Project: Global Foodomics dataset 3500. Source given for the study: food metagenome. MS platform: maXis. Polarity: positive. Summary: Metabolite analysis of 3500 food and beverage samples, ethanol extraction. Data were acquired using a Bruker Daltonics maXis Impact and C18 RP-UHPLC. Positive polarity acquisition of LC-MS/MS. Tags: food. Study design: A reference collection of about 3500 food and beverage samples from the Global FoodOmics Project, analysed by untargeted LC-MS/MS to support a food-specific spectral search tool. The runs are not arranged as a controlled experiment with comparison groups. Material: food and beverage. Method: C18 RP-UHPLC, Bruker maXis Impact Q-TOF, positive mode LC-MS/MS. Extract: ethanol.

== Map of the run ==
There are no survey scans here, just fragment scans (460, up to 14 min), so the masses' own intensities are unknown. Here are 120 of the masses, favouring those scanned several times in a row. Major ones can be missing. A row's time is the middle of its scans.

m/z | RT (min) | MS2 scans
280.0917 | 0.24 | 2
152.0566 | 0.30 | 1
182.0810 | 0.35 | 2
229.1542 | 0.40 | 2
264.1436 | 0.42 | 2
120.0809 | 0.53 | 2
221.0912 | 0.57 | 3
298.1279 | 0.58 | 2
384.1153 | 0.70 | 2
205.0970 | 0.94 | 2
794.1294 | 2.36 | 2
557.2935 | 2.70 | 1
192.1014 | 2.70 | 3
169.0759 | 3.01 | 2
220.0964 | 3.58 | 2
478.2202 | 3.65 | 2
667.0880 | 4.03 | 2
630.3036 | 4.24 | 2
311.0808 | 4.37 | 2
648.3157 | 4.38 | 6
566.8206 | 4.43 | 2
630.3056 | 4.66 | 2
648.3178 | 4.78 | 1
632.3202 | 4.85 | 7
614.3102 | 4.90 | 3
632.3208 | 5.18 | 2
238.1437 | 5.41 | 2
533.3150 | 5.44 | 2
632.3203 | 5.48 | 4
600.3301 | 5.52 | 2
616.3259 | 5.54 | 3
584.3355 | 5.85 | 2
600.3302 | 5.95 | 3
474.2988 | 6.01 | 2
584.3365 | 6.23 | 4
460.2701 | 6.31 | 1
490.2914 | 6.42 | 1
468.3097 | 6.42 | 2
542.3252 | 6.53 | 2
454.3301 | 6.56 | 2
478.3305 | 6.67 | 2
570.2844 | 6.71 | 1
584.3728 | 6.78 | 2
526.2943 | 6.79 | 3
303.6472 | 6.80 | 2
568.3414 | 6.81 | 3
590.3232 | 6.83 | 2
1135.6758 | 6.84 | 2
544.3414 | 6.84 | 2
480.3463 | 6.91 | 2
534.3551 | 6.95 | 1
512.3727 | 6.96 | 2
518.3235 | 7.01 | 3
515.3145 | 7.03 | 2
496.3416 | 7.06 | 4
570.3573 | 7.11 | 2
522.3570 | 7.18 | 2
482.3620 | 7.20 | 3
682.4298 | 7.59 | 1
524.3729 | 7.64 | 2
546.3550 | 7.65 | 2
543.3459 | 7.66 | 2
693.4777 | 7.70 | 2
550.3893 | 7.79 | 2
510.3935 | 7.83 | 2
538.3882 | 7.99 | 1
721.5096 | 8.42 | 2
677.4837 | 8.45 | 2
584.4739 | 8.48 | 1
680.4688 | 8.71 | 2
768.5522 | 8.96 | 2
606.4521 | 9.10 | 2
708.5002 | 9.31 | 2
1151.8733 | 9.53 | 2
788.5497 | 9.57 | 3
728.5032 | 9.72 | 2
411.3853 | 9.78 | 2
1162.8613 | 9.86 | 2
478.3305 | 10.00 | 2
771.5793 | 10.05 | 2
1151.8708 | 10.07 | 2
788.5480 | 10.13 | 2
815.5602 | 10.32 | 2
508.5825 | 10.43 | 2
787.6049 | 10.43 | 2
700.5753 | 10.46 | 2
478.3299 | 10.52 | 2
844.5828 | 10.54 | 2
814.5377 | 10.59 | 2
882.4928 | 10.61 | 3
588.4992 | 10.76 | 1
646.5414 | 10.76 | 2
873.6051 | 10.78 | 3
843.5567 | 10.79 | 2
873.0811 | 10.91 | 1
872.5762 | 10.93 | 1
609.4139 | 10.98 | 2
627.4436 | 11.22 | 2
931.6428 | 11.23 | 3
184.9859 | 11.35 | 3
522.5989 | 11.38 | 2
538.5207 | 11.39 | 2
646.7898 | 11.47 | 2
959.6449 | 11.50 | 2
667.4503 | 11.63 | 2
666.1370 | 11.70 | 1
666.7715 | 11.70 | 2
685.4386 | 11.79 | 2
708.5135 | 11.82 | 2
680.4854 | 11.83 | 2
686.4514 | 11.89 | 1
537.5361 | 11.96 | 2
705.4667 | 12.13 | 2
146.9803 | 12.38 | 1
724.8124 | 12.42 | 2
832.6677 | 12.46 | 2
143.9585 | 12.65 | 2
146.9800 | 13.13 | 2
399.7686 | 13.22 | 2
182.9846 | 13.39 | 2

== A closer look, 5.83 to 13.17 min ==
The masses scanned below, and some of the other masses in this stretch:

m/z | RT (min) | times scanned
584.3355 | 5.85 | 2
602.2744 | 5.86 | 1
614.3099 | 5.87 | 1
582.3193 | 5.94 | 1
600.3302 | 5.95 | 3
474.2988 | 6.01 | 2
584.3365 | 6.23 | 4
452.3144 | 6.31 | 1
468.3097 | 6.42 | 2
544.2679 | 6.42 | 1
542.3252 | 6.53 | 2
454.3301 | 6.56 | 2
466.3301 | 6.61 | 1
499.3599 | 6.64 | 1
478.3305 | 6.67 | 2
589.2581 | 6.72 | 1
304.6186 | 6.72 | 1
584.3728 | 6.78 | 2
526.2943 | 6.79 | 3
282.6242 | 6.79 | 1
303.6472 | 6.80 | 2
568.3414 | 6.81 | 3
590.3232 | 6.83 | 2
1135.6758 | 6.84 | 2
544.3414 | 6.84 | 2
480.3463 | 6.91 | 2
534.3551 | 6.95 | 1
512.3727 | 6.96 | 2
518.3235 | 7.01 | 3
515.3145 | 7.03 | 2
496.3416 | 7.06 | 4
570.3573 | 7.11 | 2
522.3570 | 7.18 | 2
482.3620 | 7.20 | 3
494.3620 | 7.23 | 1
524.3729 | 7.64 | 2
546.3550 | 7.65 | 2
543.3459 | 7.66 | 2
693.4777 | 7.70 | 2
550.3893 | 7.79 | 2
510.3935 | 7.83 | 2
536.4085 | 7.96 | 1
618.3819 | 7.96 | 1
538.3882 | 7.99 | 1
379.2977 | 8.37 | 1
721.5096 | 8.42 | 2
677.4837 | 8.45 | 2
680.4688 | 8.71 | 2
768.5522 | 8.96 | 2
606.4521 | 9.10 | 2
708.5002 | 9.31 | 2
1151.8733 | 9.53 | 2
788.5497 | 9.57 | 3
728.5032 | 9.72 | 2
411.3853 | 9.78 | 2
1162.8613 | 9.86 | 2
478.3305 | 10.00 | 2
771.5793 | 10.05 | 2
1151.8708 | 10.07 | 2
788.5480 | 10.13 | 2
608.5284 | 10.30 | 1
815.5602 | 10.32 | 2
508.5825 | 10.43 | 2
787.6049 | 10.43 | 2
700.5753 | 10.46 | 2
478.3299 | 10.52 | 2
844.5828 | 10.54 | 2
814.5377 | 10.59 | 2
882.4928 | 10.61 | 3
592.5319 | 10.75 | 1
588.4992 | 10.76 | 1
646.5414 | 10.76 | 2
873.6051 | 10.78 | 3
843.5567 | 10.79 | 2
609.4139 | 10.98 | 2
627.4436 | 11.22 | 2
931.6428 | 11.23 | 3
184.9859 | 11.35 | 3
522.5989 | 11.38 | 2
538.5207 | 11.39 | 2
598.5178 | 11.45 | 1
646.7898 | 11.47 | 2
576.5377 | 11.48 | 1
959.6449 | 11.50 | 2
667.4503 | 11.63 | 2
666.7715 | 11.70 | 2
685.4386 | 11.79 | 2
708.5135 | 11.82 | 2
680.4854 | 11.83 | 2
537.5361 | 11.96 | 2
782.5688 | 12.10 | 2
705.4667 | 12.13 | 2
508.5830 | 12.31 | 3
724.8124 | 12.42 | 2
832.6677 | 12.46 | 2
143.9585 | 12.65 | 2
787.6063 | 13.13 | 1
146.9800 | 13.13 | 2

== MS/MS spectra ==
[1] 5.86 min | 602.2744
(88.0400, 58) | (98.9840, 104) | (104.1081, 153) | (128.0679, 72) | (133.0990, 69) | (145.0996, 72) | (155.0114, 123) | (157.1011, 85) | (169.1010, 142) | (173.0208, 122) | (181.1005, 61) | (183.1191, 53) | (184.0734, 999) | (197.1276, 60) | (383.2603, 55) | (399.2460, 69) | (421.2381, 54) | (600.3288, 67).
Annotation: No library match. No confident formula. Small ions: 169.1010 C13H13+, 157.1011 C12H13+, 104.1081 C5H14NO+, 88.0400 C3H6NO2+. Often a marker: 104.1081 (choline); isomers are possible.

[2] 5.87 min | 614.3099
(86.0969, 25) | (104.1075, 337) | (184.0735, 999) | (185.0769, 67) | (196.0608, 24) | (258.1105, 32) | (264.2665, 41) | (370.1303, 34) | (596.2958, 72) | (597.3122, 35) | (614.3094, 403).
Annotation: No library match. Ranked ion formulas (unconfirmed): C32H44N3O9+, score 0.17. Small ions: 104.1075 C5H14NO+. Often a marker: 104.1075 (choline); isomers are possible.

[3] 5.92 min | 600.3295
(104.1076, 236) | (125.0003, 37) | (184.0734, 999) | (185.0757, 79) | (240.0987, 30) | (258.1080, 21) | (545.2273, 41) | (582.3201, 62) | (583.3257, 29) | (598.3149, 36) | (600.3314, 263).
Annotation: Assigned ions: 582.3201 C30H49NO8P+, 104.1076 C5H14NO+. Likely the lipid PC 22:5;O (C30H50NO9P, [M+H]+).

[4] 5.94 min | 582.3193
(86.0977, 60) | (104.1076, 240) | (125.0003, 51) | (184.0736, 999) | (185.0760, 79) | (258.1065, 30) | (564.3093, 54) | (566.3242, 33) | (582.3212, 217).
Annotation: Appears at about the same time as scan 3, and together they fit one molecule, C30H50NO9P, as [M+H]+ there and [M+H-H2O]+ here. Going by this scan only: Tentative composition C28H50NNaO8P+. Another ion of the same compound would help confirm this.

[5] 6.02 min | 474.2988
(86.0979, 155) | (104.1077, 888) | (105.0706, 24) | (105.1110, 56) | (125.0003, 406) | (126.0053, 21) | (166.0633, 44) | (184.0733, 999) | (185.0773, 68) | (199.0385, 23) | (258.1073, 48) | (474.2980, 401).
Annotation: Tentative composition C24H45NO6P+.

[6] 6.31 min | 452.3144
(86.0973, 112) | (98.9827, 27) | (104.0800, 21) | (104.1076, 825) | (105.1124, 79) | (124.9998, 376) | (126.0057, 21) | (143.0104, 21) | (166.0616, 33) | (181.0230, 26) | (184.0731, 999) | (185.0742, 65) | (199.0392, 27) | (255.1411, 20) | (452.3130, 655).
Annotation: Tentatively the lipid LPC O-14:1 (C22H46NO6P, [M+H]+).

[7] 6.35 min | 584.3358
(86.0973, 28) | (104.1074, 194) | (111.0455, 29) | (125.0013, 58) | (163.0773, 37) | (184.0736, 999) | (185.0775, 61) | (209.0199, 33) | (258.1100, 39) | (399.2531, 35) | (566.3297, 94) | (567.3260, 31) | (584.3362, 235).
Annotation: Ion C30H51NO8P+, likely [M+H]+ of C30H50NO8P; structure open. Class: Glycerophospholipids.

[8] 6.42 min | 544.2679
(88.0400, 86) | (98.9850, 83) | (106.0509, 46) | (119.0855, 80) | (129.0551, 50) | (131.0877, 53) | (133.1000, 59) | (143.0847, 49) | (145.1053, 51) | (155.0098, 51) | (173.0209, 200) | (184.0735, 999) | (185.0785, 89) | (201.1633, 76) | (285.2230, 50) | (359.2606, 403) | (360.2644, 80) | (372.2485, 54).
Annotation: Peaks explained: 359.2606 C23H35O3+, 173.0209 C3H10O6P+, 88.0400 C3H6NO2+. Tentatively the lipid LPS 20:5 (C26H42NO9P, [M+H]+).

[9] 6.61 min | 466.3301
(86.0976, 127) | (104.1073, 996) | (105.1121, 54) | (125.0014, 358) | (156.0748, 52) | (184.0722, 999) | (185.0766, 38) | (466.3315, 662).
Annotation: The ion is C23H49NO6P+. A better scan would help confirm this.

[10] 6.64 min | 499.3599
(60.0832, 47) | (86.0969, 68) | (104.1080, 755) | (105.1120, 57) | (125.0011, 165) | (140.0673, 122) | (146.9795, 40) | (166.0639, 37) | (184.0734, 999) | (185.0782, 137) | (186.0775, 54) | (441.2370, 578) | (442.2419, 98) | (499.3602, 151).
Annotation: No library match. No confident formula. Small ions: 104.1080 C5H14NO+, 86.0969 C5H12N+. Often a marker: 104.1080 (choline); isomers are possible.

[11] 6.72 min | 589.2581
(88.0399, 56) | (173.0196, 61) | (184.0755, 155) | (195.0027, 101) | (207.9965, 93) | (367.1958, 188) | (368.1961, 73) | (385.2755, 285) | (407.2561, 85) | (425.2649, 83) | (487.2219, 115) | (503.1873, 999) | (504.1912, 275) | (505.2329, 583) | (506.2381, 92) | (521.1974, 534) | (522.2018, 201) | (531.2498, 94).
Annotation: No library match. No confident formula. Precursor loses C5H8 to 521.1974. Small ions: 88.0399 C3H6NO2+.

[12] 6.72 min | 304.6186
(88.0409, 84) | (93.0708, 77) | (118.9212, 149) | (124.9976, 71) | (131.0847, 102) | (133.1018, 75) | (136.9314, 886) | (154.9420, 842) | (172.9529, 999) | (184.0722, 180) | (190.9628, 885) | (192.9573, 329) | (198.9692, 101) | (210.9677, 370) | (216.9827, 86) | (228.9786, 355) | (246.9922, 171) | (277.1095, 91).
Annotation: Likely inorganic or metal-containing ion.

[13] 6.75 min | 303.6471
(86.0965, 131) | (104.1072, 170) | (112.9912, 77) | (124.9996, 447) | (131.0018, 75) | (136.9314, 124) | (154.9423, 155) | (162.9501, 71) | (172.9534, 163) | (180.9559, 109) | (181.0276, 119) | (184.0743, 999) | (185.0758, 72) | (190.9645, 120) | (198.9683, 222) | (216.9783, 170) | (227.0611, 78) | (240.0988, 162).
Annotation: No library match. No confident formula. Small ions: 86.0965 C5H12N+.

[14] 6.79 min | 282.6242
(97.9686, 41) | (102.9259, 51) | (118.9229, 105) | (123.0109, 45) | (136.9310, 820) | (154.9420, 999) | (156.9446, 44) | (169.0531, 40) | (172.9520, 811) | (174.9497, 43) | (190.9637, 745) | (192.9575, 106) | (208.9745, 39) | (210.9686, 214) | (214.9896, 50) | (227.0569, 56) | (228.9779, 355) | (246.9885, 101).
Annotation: Likely inorganic or metal-containing ion.

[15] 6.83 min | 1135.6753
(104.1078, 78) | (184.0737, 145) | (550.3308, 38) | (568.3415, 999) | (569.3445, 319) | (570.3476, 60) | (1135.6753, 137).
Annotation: The ion is C60H101N2O14P2+. Much of the strong signal is not assigned to this ion.

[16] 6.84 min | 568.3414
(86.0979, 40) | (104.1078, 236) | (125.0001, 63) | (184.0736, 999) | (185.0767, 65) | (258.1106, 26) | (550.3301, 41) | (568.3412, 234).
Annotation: Assigned product ions: 550.3301 C30H49NO6P+, 125.0001 C2H6O4P+, 104.1078 C5H14NO+. Lipid: LPC 22:6 (C30H50NO7P, [M+H]+).

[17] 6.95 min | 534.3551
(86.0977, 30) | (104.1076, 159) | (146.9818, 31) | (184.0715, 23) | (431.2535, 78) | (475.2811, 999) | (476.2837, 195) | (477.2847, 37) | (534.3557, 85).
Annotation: [M+Na]+ of C25H54NO7P; a weak lead is 1-O-(2-methoxyhexadecyl)-glycerol-3-phosphocholine, CCCCCCCCCCCCCCC(COCC(O)COP(=O)([O-])OCC[N+](C)(C)C)OC or something close to it. Class: Glycerophospholipids.

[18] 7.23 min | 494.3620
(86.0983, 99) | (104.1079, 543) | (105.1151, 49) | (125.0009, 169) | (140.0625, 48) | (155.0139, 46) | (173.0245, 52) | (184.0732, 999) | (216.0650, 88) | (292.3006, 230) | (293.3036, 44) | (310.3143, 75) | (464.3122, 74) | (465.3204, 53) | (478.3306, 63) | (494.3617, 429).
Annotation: Peaks explained: 292.3006 C20H38N+, 125.0009 C2H6O4P+, 104.1079 C5H14NO+. Ion C25H53NO6P+, likely [M+H]+ of C25H52NO6P; structure open. Class: Glycerophospholipids.

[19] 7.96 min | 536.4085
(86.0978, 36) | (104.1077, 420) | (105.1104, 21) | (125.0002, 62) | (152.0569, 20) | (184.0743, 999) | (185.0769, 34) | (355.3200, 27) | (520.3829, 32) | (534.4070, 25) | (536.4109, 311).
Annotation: Tentatively the lipid LPC O-20:1 (C28H58NO6P, [M+H]+).

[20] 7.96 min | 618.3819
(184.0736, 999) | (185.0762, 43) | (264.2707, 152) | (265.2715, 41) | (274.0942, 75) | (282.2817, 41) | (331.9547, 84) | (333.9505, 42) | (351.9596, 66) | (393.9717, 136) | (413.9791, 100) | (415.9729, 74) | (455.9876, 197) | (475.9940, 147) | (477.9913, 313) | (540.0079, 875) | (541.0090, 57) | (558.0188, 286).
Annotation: Tentative composition C31H57NO9P+. Much of the strong signal is not assigned to this ion.

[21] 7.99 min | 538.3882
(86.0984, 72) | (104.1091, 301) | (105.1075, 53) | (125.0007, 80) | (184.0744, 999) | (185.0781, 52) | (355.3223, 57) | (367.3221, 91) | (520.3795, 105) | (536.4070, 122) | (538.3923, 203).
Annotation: Ion C27H57NO7P+, likely [M+H]+ of C27H56NO7P; structure open. Class: Glycerophospholipids.

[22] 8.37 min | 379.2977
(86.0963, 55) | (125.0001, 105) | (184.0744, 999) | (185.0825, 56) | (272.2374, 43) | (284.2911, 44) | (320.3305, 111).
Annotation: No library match. Ranked ion formulas (unconfirmed): C20H44O4P+, score 0.11. Small ions: 86.0963 C5H12N+.

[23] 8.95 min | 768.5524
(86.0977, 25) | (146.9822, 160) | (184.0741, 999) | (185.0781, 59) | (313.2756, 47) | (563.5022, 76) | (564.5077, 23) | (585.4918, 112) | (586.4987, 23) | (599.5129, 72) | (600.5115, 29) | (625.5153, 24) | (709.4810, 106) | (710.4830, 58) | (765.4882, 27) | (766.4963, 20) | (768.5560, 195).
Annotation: Tentative composition C43H79NO8P+.

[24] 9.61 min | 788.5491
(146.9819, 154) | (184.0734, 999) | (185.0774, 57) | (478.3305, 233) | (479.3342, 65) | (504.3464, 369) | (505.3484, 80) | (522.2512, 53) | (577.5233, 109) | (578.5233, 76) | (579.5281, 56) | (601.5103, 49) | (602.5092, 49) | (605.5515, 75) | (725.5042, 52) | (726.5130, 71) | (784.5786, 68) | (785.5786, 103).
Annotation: Assigned ions: 605.5515 C39H73O4+, 504.3464 C26H51NO6P+, 478.3305 C24H49NO6P+. Tentatively the lipid PC 34:3;O2 (C42H78NO10P, [M+H]+).

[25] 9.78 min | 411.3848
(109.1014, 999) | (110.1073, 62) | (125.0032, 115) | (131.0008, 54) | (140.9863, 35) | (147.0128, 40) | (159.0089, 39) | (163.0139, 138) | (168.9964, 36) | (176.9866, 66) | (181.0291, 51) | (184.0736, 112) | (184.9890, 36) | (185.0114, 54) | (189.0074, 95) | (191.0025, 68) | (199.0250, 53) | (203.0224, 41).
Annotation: Tentative composition C26H51O3+.
Possible structures for C26H50O3 [M+H]+ (probability): 4-(oxolan-2-yl)butan-2-yl octadecanoate, CCCCCCCCCCCCCCCCCC(=O)OC(C)CCC1CCCO1, p=0.08 | octyl (Z,12R)-12-hydroxyoctadec-9-enoate, CCCCCCCCOC(=O)CCCCCCCC=CCC(O)CCCCCC, p=0.08 | 6-(oxiran-2-yl)hexyl octadecanoate, CCCCCCCCCCCCCCCCCC(=O)OCCCCCCC1CO1, p=0.05 | other, p=0.79

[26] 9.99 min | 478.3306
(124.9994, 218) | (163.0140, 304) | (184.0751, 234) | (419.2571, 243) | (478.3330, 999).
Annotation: Fragments: 419.2571 C21H40O6P+, 124.9994 C2H6O4P+. The ion is C24H49NO6P+.

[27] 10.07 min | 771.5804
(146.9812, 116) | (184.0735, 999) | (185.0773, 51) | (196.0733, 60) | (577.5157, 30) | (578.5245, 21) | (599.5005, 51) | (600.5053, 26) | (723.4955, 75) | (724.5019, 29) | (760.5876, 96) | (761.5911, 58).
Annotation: Tentative composition C46H80N2O5P+. Another ion of the same compound would help confirm this.

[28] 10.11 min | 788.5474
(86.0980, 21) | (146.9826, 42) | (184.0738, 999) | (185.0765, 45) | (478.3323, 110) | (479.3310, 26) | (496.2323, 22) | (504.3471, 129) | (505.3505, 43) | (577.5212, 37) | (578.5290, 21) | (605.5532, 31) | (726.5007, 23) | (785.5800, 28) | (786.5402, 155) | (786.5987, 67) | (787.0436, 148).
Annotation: Tentatively the lipid PC 34:3;O2 (C42H78NO10P, [M+H]+).

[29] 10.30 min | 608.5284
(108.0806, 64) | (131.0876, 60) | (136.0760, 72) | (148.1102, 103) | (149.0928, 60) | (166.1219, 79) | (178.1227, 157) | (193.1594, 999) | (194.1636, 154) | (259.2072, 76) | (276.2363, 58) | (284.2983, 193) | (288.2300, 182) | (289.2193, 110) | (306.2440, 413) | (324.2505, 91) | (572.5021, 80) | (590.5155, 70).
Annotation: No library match. Ranked ion formulas (unconfirmed): C37H70NO5+, score 0.72. Small ions: 108.0806 C7H10N+.

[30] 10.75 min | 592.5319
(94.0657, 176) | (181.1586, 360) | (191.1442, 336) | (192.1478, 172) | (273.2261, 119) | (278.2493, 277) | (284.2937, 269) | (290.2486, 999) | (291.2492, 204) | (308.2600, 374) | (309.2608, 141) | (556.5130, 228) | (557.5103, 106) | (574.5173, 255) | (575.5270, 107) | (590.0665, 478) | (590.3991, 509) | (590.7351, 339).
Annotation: Tentatively the lipid Cer 37:3;O3 (C37H69NO4, [M+H]+).

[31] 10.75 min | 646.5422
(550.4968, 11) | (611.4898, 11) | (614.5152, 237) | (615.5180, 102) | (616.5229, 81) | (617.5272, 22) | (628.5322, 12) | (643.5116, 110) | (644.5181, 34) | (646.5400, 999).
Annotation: Likely inorganic or metal-containing ion.

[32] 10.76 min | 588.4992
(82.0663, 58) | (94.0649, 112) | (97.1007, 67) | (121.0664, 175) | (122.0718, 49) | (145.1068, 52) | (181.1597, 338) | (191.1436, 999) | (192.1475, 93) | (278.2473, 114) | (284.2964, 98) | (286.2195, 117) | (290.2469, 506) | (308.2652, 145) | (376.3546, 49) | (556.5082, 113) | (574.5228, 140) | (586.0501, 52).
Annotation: Likely the lipid Cer 35:2;O3 (C35H67NO4, [M+Na]+). Another ion of the same compound would help confirm this.

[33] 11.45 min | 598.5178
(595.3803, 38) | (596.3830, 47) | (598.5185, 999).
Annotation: The ion is C37H69NNaO3+. Another ion of the same compound would help confirm this.

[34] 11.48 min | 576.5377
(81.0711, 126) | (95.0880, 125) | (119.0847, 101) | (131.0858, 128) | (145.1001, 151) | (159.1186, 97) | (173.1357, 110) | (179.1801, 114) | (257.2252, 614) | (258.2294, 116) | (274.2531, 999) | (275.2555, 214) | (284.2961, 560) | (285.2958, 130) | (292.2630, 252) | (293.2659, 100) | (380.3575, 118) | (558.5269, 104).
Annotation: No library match. No confident formula. Precursor loses H2O to 558.5269. Small ions: 131.0858 C10H11+.

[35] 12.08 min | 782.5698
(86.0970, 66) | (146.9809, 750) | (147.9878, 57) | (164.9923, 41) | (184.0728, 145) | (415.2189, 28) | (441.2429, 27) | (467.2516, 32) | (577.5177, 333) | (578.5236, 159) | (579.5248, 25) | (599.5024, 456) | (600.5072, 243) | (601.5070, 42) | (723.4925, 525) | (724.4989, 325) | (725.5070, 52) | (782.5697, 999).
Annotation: The ion is C42H82NNaO8P+. Class: Glycerophospholipids.

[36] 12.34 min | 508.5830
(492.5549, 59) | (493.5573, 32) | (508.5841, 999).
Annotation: Tentative composition C35H74N+. A better scan would help confirm this.

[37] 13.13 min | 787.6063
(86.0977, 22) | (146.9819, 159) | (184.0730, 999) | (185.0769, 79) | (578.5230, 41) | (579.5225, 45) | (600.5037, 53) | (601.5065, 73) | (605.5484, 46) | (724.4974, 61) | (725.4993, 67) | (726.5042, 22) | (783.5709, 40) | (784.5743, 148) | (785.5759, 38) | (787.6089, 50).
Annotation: The ion is C44H85NO8P+. Class: Glycerophospholipids. What was isolated is the M+1 isotope of that ion.

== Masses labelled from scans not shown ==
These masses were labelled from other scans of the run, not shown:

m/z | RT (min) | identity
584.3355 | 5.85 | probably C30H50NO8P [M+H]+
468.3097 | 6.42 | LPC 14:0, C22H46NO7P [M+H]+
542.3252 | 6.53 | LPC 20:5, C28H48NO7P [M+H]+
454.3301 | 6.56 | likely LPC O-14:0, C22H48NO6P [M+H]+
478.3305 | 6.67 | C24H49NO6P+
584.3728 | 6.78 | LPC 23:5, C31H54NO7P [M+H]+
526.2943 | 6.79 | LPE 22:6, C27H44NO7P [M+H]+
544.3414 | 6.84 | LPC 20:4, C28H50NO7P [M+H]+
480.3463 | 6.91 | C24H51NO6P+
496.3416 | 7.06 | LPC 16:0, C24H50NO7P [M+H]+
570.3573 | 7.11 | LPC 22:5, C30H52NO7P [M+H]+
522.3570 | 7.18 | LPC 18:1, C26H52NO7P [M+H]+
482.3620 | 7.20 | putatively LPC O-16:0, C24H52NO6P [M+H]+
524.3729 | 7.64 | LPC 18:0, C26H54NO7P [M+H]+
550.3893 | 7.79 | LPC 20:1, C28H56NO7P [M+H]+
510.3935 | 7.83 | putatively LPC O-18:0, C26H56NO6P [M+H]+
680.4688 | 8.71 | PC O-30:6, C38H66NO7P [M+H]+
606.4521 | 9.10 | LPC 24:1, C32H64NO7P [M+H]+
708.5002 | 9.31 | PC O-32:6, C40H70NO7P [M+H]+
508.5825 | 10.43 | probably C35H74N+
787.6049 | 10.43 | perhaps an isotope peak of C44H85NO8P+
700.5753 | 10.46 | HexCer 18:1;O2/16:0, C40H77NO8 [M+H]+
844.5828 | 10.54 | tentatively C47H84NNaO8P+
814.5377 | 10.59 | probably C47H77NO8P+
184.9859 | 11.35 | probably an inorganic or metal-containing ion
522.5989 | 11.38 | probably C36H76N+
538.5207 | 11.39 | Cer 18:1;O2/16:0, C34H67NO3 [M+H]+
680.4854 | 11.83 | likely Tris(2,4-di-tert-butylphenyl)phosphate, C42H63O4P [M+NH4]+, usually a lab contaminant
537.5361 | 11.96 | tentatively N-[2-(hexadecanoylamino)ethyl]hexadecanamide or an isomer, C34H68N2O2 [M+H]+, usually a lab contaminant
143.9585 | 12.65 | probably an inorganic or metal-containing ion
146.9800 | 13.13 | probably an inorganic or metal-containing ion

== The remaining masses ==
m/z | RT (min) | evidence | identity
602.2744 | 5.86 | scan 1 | unlabelled
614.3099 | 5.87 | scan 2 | unlabelled
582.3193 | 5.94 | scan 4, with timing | tentatively C28H50NNaO8P+, though it may just be [M+H-H2O]+ of the molecule that gives 600.3302 (likely PC 22:5;O)
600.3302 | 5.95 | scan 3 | likely PC 22:5;O, C30H50NO9P [M+H]+
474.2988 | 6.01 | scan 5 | tentatively C24H45NO6P+
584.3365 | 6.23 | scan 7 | probably C30H50NO8P [M+H]+
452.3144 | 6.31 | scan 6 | tentatively LPC O-14:1, C22H46NO6P [M+H]+
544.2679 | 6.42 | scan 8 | tentatively LPS 20:5, C26H42NO9P [M+H]+
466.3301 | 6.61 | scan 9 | probably C23H49NO6P+
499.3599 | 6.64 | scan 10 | unlabelled
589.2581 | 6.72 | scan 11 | unlabelled
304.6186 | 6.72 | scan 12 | probably an inorganic or metal-containing ion
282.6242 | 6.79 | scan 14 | probably an inorganic or metal-containing ion
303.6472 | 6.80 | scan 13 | unlabelled
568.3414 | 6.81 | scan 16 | LPC 22:6, C30H50NO7P [M+H]+
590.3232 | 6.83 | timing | probably [M+Na]+ of the molecule that gives 568.3414 (LPC 22:6)
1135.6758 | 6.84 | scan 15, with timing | probably [2M+H]+ of the molecule that gives 568.3414 (LPC 22:6)
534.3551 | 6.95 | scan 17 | tentatively 1-O-(2-methoxyhexadecyl)-glycerol-3-phosphocholine or an isomer, C25H54NO7P [M+Na]+
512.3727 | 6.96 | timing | probably [M+H]+ of the molecule that gives 534.3551 (C25H54NO7P)
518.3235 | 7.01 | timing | probably [M+Na]+ of the molecule that gives 496.3416 (LPC 16:0)
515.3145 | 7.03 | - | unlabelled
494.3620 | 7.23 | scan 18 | probably C25H52NO6P [M+H]+
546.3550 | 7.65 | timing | probably [M+Na]+ of the molecule that gives 524.3729 (LPC 18:0)
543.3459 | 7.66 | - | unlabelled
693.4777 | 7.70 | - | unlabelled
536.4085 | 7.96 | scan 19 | tentatively LPC O-20:1, C28H58NO6P [M+H]+
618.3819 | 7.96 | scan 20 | tentatively C31H57NO9P+ (the spectrum may be mixed)
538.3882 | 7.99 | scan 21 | probably C27H56NO7P [M+H]+
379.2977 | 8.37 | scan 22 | unlabelled
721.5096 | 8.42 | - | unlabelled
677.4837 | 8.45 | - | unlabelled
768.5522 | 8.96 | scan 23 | tentatively C43H79NO8P+
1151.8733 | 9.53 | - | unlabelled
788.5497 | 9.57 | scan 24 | tentatively PC 34:3;O2, C42H78NO10P [M+H]+
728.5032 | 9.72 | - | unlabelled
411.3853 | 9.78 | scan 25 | tentatively C26H51O3+
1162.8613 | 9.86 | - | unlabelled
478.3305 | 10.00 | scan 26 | probably C24H49NO6P+
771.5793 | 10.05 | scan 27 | tentatively C46H80N2O5P+
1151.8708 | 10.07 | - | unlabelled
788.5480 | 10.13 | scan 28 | tentatively PC 34:3;O2, C42H78NO10P [M+H]+
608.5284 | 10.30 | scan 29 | unlabelled
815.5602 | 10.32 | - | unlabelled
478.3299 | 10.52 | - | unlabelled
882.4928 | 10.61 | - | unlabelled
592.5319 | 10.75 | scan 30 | tentatively Cer 37:3;O3, C37H69NO4 [M+H]+
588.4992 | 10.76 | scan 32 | likely Cer 35:2;O3, C35H67NO4 [M+Na]+
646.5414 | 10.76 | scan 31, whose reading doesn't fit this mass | unlabelled
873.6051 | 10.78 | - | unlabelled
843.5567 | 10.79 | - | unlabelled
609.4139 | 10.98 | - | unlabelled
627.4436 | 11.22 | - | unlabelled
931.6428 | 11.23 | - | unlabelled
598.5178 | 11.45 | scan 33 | probably C37H69NNaO3+
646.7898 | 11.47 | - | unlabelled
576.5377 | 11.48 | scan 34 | unlabelled
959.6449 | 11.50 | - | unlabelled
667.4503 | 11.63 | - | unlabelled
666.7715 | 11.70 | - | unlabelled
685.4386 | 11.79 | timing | probably [M+Na]+ of the molecule that gives 680.4854 (likely Tris(2,4-di-tert-butylphenyl)phosphate), usually a lab contaminant
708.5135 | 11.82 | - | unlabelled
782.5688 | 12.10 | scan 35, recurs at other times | C42H82NNaO8P+ (perhaps background, or a peak's tail)
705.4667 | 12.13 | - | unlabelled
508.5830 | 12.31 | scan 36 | tentatively C35H74N+
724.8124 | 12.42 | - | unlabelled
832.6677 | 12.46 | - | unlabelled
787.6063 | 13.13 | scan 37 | perhaps an isotope peak of C44H85NO8P+

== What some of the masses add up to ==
- At 6.81 min, 3 masses probably come from one molecule, LPC 22:6 (C30H50NO7P): 568.3414 [M+H]+, 590.3232 [M+Na]+ and 1135.6758 [2M+H]+.
- At 6.95 min, 2 masses probably come from one molecule, tentatively 1-O-(2-methoxyhexadecyl)-glycerol-3-phosphocholine or an isomer (C25H54NO7P): 534.3551 [M+Na]+ and 512.3727 [M+H]+.
- At 7.06 min, 2 masses probably come from one molecule, LPC 16:0 (C24H50NO7P): 496.3416 [M+H]+ and 518.3235 [M+Na]+.
- At 7.64 min, 2 masses probably come from one molecule, LPC 18:0 (C26H54NO7P): 524.3729 [M+H]+ and 546.3550 [M+Na]+.
- At 11.83 min, 2 masses probably come from one molecule, likely Tris(2,4-di-tert-butylphenyl)phosphate (C42H63O4P), usually a lab contaminant: 680.4854 [M+NH4]+ and 685.4386 [M+Na]+.